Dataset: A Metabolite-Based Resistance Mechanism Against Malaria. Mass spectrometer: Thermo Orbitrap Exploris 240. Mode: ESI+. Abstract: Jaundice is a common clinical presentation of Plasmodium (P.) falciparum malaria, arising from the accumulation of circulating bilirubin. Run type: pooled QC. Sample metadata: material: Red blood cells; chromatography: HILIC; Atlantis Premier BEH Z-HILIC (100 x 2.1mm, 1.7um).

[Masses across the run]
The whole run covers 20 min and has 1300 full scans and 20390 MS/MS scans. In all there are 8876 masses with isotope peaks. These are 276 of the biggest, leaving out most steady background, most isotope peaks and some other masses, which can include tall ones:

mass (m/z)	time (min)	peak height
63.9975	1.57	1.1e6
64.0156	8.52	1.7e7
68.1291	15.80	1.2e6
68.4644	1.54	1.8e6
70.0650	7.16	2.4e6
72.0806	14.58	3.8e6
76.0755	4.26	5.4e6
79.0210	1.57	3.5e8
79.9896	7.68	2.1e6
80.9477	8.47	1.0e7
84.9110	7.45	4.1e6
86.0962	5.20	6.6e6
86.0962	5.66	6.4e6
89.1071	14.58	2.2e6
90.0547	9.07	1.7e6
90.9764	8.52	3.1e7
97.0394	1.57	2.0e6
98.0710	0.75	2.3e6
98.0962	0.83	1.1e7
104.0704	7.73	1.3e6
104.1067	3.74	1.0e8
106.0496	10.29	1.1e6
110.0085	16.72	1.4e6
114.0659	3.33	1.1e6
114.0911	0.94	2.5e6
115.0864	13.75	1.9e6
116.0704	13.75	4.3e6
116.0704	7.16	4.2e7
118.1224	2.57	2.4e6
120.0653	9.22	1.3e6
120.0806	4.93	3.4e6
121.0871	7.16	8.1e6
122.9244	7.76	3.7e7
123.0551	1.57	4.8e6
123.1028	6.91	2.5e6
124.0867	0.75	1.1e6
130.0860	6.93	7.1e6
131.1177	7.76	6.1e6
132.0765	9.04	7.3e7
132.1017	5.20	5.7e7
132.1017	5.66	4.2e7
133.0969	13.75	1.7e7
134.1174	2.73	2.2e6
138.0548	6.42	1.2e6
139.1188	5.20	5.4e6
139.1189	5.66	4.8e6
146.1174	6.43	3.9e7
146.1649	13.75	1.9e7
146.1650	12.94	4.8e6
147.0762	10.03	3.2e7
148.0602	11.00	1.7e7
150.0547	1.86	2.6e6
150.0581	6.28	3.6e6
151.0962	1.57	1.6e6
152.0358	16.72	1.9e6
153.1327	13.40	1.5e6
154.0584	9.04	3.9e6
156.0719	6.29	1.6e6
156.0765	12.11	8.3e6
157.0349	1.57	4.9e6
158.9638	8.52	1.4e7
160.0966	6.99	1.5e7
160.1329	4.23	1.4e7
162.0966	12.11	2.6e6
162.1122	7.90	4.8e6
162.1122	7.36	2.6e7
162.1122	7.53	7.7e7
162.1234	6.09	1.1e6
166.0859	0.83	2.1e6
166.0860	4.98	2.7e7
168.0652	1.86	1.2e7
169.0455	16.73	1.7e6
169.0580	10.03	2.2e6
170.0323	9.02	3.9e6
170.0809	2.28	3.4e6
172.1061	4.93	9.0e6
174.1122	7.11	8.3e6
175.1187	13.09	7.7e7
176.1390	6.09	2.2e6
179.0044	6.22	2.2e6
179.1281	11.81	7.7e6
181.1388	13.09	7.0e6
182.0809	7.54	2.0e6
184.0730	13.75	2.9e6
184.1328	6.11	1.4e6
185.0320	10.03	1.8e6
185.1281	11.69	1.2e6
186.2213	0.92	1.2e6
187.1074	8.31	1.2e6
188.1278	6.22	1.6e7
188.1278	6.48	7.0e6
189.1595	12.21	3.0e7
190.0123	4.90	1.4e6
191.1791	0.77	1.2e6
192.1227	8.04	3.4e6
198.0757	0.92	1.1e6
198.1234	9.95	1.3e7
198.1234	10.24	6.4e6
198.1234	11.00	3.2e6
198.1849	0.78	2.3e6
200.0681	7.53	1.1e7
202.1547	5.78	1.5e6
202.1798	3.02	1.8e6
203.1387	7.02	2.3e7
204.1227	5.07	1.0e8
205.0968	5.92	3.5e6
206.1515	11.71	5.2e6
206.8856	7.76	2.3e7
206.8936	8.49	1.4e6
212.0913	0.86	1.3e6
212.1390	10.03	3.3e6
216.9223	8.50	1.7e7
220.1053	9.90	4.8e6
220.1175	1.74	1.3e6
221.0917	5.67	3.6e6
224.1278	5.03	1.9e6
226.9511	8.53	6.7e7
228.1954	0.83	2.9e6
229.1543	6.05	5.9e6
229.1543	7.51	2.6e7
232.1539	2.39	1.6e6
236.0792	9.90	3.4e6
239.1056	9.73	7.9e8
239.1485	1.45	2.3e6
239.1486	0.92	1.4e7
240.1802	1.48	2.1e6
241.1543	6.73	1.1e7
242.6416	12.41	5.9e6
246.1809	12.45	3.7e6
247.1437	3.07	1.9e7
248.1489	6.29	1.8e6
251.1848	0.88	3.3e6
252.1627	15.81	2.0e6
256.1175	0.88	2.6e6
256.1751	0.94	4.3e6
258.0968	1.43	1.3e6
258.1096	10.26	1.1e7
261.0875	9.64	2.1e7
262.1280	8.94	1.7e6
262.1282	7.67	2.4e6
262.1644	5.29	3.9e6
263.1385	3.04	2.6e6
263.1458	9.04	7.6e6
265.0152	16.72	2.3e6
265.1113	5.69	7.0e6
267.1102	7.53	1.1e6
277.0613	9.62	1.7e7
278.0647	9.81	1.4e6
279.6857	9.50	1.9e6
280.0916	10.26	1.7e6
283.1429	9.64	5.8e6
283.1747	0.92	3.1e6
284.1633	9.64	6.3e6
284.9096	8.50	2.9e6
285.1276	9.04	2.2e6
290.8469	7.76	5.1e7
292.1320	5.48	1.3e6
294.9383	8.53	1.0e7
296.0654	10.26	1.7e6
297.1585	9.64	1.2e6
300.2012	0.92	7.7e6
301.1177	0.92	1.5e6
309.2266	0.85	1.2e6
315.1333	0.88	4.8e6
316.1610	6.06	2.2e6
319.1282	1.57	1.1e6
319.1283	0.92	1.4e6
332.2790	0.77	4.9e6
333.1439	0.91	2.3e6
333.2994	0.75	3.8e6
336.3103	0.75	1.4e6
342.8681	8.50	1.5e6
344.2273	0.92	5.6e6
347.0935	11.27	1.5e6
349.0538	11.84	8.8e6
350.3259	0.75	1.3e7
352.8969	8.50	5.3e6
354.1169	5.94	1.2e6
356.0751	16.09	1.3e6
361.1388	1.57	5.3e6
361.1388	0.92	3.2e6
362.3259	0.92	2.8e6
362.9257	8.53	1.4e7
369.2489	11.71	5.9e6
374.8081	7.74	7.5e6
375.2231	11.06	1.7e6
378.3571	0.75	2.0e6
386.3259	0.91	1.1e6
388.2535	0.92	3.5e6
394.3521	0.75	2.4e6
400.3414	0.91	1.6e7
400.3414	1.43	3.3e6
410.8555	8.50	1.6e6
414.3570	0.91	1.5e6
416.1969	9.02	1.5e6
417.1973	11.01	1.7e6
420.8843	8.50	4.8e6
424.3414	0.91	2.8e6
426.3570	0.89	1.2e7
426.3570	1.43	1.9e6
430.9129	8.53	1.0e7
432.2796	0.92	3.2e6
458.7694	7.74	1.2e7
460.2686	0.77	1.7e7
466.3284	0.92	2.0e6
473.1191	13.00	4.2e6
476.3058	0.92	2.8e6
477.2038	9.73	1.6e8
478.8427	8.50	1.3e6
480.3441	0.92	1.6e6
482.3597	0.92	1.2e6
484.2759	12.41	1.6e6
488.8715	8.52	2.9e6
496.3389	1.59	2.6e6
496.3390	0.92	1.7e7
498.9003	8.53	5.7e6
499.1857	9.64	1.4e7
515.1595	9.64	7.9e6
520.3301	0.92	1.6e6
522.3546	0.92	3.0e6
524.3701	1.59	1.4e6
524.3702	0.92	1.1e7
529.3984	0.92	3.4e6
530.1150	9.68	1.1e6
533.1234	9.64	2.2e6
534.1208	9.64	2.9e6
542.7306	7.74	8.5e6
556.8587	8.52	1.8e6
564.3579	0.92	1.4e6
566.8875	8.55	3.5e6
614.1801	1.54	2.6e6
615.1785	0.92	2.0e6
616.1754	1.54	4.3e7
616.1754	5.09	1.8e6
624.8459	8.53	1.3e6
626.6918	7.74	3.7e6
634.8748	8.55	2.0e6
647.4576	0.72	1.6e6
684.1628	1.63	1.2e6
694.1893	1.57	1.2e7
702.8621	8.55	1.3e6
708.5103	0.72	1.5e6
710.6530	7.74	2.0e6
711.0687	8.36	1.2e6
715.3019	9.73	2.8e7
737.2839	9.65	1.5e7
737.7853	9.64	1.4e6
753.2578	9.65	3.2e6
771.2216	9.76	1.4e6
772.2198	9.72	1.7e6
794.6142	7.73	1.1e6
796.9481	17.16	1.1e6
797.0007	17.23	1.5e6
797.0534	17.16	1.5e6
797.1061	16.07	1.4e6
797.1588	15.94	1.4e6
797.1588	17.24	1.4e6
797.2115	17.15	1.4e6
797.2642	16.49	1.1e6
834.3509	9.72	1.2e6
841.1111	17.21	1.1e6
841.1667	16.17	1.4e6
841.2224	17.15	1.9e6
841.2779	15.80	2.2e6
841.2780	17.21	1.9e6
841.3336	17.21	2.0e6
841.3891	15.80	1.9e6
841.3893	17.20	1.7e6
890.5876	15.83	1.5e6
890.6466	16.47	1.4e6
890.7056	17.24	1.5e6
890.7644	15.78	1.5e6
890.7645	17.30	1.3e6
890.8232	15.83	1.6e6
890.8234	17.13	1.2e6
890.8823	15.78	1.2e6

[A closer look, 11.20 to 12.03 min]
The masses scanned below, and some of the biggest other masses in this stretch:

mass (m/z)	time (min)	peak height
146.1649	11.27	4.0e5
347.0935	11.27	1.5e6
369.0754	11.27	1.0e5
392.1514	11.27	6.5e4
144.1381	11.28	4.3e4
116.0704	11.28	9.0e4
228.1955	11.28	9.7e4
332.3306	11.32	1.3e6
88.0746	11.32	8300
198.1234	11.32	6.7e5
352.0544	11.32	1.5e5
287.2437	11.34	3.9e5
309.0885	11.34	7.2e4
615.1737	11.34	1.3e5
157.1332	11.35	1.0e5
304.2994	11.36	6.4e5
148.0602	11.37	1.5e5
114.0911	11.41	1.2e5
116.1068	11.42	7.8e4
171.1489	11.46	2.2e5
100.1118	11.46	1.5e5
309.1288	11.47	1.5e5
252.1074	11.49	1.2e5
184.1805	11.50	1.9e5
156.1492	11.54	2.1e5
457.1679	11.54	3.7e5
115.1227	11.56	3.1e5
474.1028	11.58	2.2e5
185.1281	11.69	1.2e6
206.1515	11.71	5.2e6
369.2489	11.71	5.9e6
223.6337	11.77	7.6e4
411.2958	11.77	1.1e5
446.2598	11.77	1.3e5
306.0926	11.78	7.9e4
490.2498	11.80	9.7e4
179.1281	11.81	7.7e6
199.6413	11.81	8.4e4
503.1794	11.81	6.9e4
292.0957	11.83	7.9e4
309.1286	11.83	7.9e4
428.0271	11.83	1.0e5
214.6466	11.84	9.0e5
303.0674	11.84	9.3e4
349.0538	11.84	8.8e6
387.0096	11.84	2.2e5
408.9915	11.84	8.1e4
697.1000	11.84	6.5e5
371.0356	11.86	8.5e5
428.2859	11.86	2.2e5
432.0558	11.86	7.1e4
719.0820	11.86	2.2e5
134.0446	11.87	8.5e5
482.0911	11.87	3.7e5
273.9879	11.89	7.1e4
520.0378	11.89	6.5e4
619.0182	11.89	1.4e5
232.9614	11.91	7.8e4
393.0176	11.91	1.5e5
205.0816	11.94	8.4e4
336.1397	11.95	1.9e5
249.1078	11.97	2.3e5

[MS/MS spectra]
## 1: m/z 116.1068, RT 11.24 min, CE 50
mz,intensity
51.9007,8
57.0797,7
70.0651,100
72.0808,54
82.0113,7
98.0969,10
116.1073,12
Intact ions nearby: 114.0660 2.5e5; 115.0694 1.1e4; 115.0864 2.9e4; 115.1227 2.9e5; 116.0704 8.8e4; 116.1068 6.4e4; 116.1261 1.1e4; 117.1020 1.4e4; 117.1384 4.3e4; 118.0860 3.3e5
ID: Ion formula C6H14NO+; adduct and structure open.
Peaks:
  m/z 116.1073 precursor
  m/z 98.0969 C6H12N+ (loss of H2O)
  m/z 72.0808 C4H10N+ (loss of C2H4O)
  m/z 70.0651 C4H8N+ (loss of C2H6O)

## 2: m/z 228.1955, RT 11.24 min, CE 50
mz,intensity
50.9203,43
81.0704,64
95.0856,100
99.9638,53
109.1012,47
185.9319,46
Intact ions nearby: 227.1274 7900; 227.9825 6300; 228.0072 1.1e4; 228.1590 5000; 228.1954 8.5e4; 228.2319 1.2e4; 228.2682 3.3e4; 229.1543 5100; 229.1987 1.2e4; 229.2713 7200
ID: Ion formula C13H26NO2+; adduct and structure open.
Peaks:
  m/z 109.1012 C8H13+
  m/z 95.0856 C7H11+
  m/z 81.0704 C6H9+

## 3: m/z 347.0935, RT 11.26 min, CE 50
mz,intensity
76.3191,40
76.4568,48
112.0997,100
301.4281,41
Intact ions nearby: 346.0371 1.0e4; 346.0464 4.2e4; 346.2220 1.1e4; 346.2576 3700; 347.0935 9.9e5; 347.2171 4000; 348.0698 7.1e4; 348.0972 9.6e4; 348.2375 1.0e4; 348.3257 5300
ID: Ion formula C10H23N2O7S2+; adduct and structure open. A better scan would help confirm this. Some main peaks are unassigned, so the spectrum may be mixed.

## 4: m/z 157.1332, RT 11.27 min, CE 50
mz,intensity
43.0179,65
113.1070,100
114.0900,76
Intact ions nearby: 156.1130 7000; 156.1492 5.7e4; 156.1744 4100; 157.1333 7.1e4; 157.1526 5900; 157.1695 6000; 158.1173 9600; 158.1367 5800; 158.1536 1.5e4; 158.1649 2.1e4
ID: Ion formula C8H17N2O+; adduct and structure open.
Peaks:
  m/z 113.1070 C6H13N2+ (loss of C2H4O)
  m/z 43.0179 C2H3O+

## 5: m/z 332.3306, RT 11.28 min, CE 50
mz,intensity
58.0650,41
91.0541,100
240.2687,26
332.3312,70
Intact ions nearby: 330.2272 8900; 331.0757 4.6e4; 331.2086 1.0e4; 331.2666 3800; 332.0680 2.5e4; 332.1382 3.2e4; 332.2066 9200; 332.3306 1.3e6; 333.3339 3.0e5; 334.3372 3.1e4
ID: Ion formula C23H42N+; adduct and structure open. Likely class: Benzene and substituted derivatives.
Peaks:
  m/z 332.3312 precursor
  m/z 240.2687 C16H34N+ (loss of C7H8)
  m/z 91.0541 C7H7+
  m/z 58.0650 C3H8N+

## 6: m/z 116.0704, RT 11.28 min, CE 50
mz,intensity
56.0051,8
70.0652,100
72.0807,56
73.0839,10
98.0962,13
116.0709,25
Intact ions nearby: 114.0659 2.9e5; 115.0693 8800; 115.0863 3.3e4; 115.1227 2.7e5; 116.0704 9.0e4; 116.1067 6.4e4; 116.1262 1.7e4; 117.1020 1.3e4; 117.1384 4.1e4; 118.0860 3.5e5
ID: [M+H]+ of C5H9NO2: Proline, O=C(O)C1CCCN1. Likely class: Carboxylic acids and derivatives.
Candidates for C5H9NO2 [M+H]+, with the chance of each:
  Proline, O=C(O)C1CCCN1, p=0.93
  not listed, p=0.07
Peaks:
  m/z 116.0709 precursor
  m/z 72.0807 C4H10N+ (loss of CO2)
  m/z 70.0652 C4H8N+ pyrrolinium (proline/pyrrolidine immonium)

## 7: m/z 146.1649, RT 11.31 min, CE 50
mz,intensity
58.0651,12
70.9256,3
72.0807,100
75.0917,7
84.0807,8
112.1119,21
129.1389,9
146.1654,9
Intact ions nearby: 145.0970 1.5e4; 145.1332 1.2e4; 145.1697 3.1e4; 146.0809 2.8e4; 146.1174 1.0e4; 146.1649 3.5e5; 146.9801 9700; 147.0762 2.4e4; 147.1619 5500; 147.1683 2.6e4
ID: C7H19N3, seen as [M+H]+. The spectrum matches spermidine, NCCCCNCCCN (MSI level 2). Isomers are not excluded. Compound class: Organonitrogen compounds.
Peaks:
  m/z 146.1654 precursor
  m/z 129.1389 C7H17N2+ (loss of NH3)
  m/z 75.0917 C3H11N2+ (loss of C4H9N)
  m/z 72.0807 C4H10N+ (piece *CCCCN)
  m/z 58.0651 C3H8N+ (loss of C4H12N2)

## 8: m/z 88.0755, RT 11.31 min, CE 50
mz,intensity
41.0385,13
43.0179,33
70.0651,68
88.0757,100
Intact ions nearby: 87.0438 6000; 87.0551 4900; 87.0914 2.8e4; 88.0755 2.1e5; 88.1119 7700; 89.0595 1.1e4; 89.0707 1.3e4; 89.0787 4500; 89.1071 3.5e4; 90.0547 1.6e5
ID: Ion C4H10NO+, likely [M+H]+ of C4H9NO; structure open.
Candidates for C4H9NO [M+H]+, with the chance of each:
  2-(1-Aziridinyl)ethanol, OCCN1CC1, p=0.21
  Dimethylacetamide, CC(=O)N(C)C, p=0.05
  pyrrolidin-3-ol, OC1CCNC1, p=0.05
  2-methylazetidin-2-ol, CC1(O)CCN1, p=0.03
  not listed, p=0.66
Peaks:
  m/z 88.0757 precursor
  m/z 70.0651 C4H8N+ (loss of H2O)
  m/z 43.0179 C2H3O+ (loss of C2H7N)
  m/z 41.0385 C3H5+ (loss of CH5NO)

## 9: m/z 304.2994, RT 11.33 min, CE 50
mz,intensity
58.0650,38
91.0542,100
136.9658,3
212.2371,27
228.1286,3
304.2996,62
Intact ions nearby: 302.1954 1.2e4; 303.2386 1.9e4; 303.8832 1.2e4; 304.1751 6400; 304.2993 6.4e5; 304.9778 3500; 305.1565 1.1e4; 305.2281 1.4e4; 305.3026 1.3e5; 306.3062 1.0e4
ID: Ion formula C21H38N+; adduct and structure open. Likely class: Benzene and substituted derivatives.
Peaks:
  m/z 304.2996 precursor
  m/z 212.2371 C14H30N+ (loss of C7H8)
  m/z 91.0542 C7H7+
  m/z 58.0650 C3H8N+

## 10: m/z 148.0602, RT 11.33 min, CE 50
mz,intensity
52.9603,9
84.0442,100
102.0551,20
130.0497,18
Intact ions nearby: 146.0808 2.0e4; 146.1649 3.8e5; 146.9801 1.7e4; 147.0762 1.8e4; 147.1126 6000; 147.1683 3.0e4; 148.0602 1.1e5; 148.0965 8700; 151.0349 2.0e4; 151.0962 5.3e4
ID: [M+H]+ of C5H9NO4: glutamic acid, NC(CCC(=O)O)C(=O)O. Likely class: Carboxylic acids and derivatives.
Candidates for C5H9NO4 [M+H]+, with the chance of each:
  glutamic acid, NC(CCC(=O)O)C(=O)O, p=0.93
  not listed, p=0.07
Peaks:
  m/z 130.0497 C5H8NO3+ (loss of H2O)
  m/z 102.0551 C4H8NO2+ (loss of CH2O2)
  m/z 84.0442 C4H6NO+ (loss of CH2O2 + H2O)

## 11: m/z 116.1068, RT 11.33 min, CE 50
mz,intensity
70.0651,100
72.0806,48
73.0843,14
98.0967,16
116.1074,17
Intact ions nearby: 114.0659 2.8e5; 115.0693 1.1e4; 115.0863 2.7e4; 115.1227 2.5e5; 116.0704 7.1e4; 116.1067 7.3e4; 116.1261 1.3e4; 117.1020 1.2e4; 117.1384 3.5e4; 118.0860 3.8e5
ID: Ion formula C6H14NO+; adduct and structure open.
Peaks:
  m/z 116.1074 precursor
  m/z 98.0967 C6H12N+ (loss of H2O)
  m/z 72.0806 C4H10N+ (loss of C2H4O)
  m/z 70.0651 C4H8N+ (loss of C2H6O)

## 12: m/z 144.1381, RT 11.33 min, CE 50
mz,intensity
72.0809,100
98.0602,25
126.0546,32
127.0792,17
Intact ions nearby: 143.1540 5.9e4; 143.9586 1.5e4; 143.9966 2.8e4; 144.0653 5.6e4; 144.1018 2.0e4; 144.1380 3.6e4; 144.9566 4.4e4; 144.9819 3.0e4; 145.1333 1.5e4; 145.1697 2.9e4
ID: Ion formula C8H18NO+; adduct and structure open.
Peaks:
  m/z 72.0809 C4H10N+ (loss of C4H8O)

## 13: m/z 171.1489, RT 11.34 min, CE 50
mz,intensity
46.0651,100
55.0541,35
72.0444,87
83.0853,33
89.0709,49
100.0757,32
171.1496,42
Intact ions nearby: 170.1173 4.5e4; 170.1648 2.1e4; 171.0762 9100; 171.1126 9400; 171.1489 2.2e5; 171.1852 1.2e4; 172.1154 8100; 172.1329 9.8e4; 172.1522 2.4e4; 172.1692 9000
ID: Ion formula C9H19N2O+; adduct and structure open. Likely class: Organic carbonic acids and derivatives.
Peaks:
  m/z 171.1496 precursor
  m/z 100.0757 C5H10NO+ (loss of C4H9N)
  m/z 89.0709 C3H9N2O+ (loss of C6H10)
  m/z 83.0853 C6H11+ (loss of C3H8N2O)
  m/z 72.0444 C3H6NO+ (loss of C6H13N)
  m/z 55.0541 C4H7+
  m/z 46.0651 C2H8N+

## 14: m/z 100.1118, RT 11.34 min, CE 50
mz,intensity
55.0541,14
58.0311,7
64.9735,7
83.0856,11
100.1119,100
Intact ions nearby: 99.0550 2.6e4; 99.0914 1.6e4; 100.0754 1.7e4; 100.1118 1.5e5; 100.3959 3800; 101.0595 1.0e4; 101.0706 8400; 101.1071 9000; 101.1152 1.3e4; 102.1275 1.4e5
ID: Ion formula C6H14N+; adduct and structure open.
Peaks:
  m/z 100.1119 precursor
  m/z 83.0856 C6H11+ (loss of NH3)
  m/z 55.0541 C4H7+ (loss of C2H7N)

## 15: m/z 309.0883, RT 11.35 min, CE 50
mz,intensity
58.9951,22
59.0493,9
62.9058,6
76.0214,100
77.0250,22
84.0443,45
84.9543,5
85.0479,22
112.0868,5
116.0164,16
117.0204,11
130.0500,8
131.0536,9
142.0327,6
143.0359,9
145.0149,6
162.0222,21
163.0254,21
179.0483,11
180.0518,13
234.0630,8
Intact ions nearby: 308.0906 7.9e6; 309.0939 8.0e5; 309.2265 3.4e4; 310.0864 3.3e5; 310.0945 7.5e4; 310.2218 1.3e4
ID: By mass alone: 130.0500 C5H8NO3+, 84.0443 C4H6NO+, 59.0493 C3H7O+. No confident formula. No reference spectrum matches. The spectrum may be mixed.

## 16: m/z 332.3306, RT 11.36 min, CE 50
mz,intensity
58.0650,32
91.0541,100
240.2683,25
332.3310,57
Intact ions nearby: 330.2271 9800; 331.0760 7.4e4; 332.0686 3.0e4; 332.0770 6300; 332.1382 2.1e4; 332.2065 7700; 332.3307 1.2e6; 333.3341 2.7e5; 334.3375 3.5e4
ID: Benzyl-dimethyl-tetradecylammonium, CCCCCCCCCCCCCC[N+](C)(C)Cc1ccccc1 or a close isomer (C23H42N, [M]+). Likely class: Benzene and substituted derivatives.
Peaks:
  m/z 332.3310 precursor
  m/z 240.2683 C16H34N+ (loss of C7H8)
  m/z 91.0541 C7H7+
  m/z 58.0650 C3H8N+

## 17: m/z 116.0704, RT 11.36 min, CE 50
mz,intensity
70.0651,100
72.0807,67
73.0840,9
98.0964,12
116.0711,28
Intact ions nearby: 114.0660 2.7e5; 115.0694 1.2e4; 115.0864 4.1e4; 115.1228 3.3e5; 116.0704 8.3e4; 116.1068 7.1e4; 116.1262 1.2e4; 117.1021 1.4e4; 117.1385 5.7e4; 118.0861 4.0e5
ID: [M+H]+ of C5H9NO2: Proline, O=C(O)C1CCCN1. Likely class: Carboxylic acids and derivatives.
Candidates for C5H9NO2 [M+H]+, with the chance of each:
  Proline, O=C(O)C1CCCN1, p=0.94
  not listed, p=0.06
Peaks:
  m/z 116.0711 precursor
  m/z 72.0807 C4H10N+ (loss of CO2)
  m/z 70.0651 C4H8N+ pyrrolinium (proline/pyrrolidine immonium)

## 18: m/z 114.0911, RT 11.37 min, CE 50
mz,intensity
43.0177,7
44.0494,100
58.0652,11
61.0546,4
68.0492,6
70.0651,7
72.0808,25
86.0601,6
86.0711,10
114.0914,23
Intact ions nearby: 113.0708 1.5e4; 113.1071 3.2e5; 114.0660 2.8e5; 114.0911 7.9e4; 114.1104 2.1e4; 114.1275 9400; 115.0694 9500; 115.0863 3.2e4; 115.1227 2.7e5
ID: Ion formula C6H12NO+; adduct and structure open.
Peaks:
  m/z 114.0914 precursor
  m/z 86.0601 C4H8NO+ (loss of C2H4)
  m/z 72.0808 C4H10N+ (loss of C2H2O)
  m/z 70.0651 C4H8N+ (loss of C2H4O)
  m/z 68.0492 C4H6N+ (loss of C2H6O)
  m/z 58.0652 C3H8N+ (loss of C3H4O)
  m/z 44.0494 C2H6N+ (loss of C4H6O)
  m/z 43.0177 C2H3O+ (loss of C4H9N)

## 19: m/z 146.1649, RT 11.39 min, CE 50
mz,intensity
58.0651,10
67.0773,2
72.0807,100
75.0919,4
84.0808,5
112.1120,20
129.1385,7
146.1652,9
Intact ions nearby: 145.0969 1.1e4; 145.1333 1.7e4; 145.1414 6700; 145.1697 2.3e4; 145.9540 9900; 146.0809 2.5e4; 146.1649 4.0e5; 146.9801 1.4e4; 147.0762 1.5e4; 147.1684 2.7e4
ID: [M+H]+, C7H19N3, NCCCCNCCCN, spermidine [level 2]. Belongs to Organic nitrogen compounds / Organonitrogen compounds.
Peaks:
  m/z 146.1652 precursor
  m/z 129.1385 C7H17N2+ (loss of NH3)
  m/z 75.0919 C3H11N2+ (loss of C4H9N)
  m/z 72.0807 C4H10N+ (piece *CCCCN)
  m/z 58.0651 C3H8N+ (loss of C4H12N2)

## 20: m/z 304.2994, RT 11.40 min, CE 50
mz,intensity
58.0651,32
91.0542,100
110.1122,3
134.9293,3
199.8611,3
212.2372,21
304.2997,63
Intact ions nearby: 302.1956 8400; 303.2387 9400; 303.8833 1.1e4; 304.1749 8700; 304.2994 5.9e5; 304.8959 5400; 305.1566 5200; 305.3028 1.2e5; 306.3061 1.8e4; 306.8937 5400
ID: Benzododecinium, CCCCCCCCCCCC[N+](C)(C)Cc1ccccc1 or a close isomer (C21H38N, [M]+). Likely class: Benzene and substituted derivatives.
Peaks:
  m/z 304.2997 precursor
  m/z 212.2372 C14H30N+ (loss of C7H8)
  m/z 91.0542 C7H7+
  m/z 58.0651 C3H8N+

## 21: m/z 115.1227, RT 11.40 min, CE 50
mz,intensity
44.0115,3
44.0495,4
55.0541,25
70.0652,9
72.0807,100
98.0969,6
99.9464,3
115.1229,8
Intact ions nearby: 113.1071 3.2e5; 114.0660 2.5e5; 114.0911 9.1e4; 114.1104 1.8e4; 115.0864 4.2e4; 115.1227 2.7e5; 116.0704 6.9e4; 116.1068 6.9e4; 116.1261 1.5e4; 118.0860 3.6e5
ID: Ion C6H15N2+, likely [M+H]+ of C6H14N2; structure open.
Candidates for C6H14N2 [M+H]+, with the chance of each:
  2,4,5-trimethylimidazolidine, CC1NC(C)C(C)N1, p=0.05
  2-methyl-1,3-diazepane, CC1NCCCCN1, p=0.04
  N'-ethenylbutane-1,4-diamine, C=CNCCCCN, p=0.04
  2-(aziridin-1-yl)-2-methylpropan-1-amine, CC(C)(CN)N1CC1, p=0.03
  not listed, p=0.84
Peaks:
  m/z 115.1229 precursor
  m/z 98.0969 C6H12N+ (loss of NH3)
  m/z 72.0807 C4H10N+ (loss of C2H5N)
  m/z 70.0652 C4H8N+ (loss of C2H7N)
  m/z 55.0541 C4H7+ (loss of C2H8N2)

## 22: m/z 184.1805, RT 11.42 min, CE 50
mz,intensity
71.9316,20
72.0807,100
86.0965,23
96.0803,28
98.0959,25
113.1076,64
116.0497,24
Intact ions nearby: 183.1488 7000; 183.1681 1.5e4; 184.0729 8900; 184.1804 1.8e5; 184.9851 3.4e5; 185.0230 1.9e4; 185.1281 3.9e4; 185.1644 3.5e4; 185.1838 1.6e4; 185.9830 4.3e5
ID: Ion C10H22N3+, likely [M+H]+ of C10H21N3; structure open.
Candidates for C10H21N3 [M+H]+, with the chance of each:
  N'-(3,4,5,6-tetrahydro-2H-azepin-7-yl)butane-1,4-diamine, NCCCCNC1=NCCCCC1, p=0.18
  not listed, p=0.82
Peaks:
  m/z 113.1076 C6H13N2+ (loss of C4H9N)
  m/z 98.0959 C6H12N+ (loss of C4H10N2)
  m/z 96.0803 C6H10N+ (loss of C4H12N2)
  m/z 86.0965 C5H12N+ (loss of C5H10N2)
  m/z 72.0807 C4H10N+

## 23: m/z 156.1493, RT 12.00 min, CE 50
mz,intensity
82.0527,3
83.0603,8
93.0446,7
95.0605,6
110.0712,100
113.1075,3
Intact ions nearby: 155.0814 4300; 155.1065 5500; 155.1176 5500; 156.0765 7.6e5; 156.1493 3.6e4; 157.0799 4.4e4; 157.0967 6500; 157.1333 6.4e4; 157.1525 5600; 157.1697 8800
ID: Best ion formula, uncertain: C8H18N3+. Some main peaks are unassigned, so the spectrum may be mixed. The spectrum may be mixed.

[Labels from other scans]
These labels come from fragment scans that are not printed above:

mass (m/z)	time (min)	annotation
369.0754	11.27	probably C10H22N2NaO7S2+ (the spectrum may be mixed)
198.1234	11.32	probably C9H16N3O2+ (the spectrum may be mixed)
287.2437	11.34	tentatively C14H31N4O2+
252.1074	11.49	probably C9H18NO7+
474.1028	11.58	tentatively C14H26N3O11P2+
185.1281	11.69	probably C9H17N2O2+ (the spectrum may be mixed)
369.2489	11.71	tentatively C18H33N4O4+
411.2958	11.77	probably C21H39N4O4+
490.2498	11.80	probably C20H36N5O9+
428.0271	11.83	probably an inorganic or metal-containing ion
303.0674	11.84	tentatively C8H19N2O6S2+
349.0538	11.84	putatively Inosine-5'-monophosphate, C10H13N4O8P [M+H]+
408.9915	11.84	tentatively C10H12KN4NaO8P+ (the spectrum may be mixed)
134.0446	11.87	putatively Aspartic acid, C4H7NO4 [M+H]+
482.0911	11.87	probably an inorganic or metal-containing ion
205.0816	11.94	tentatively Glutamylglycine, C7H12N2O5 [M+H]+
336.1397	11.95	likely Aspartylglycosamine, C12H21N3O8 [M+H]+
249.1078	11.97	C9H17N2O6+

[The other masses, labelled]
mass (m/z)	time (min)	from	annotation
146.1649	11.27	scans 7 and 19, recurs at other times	putatively spermidine, C7H19N3 [M+H]+ (perhaps background, or a peak's tail)
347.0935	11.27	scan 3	probably C10H23N2O7S2+ (the spectrum may be mixed)
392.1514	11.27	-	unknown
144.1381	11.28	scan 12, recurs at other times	C8H18NO+ (perhaps background, or a peak's tail)
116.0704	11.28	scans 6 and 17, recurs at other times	Proline, C5H9NO2 [M+H]+ (perhaps background, or a peak's tail)
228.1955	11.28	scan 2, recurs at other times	C13H26NO2+ (perhaps background, or a peak's tail)
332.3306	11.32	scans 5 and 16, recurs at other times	Benzyl-dimethyl-tetradecylammonium or an isomer, C23H42N [M]+, usually a lab contaminant (perhaps background, or a peak's tail)
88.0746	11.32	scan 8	probably C4H9NO [M+H]+
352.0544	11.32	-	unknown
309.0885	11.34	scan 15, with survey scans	probably an isotope peak of 308.0906
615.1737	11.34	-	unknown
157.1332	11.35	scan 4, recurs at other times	C8H17N2O+ (perhaps background, or a peak's tail)
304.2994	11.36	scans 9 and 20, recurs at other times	Benzododecinium or an isomer, C21H38N [M]+, usually a lab contaminant (perhaps background, or a peak's tail)
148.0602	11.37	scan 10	glutamic acid, C5H9NO4 [M+H]+
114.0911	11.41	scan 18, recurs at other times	C6H12NO+ (perhaps background, or a peak's tail)
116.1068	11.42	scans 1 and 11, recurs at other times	C6H14NO+ (perhaps background, or a peak's tail)
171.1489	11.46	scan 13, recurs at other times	C9H19N2O+ (perhaps background, or a peak's tail)
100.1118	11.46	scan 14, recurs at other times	C6H14N+ (perhaps background, or a peak's tail)
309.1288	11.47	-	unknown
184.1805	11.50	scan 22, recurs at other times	probably C10H21N3 [M+H]+ (perhaps background, or a peak's tail)
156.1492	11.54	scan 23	tentatively C8H18N3+ (the spectrum may be mixed)
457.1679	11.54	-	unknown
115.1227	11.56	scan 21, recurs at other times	probably C6H14N2 [M+H]+ (perhaps background, or a peak's tail)
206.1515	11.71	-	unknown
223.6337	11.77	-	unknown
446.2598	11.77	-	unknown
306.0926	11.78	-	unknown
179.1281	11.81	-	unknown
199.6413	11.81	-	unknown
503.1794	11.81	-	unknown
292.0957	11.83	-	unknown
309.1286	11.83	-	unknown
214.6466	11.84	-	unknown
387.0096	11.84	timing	probably [M+K]+ of the molecule that gives 349.0538 (putatively Inosine-5'-monophosphate)
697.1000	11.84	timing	probably [2M+H]+ of the molecule that gives 349.0538 (putatively Inosine-5'-monophosphate)
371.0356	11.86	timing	probably [M+Na]+ of the molecule that gives 349.0538 (putatively Inosine-5'-monophosphate)
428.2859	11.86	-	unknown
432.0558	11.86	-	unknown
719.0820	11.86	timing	probably [2M+Na]+ of the molecule that gives 349.0538 (putatively Inosine-5'-monophosphate)
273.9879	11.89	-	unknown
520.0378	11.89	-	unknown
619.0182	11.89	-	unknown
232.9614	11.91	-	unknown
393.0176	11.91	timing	probably [M+2Na-H]+ of the molecule that gives 349.0538 (putatively Inosine-5'-monophosphate)

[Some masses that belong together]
- At 11.84 min, 6 masses probably come from one molecule, putatively Inosine-5'-monophosphate (C10H13N4O8P): 349.0538 [M+H]+, 371.0356 [M+Na]+, 387.0096 [M+K]+, 393.0176 [M+2Na-H]+, 697.1000 [2M+H]+ and 719.0820 [2M+Na]+.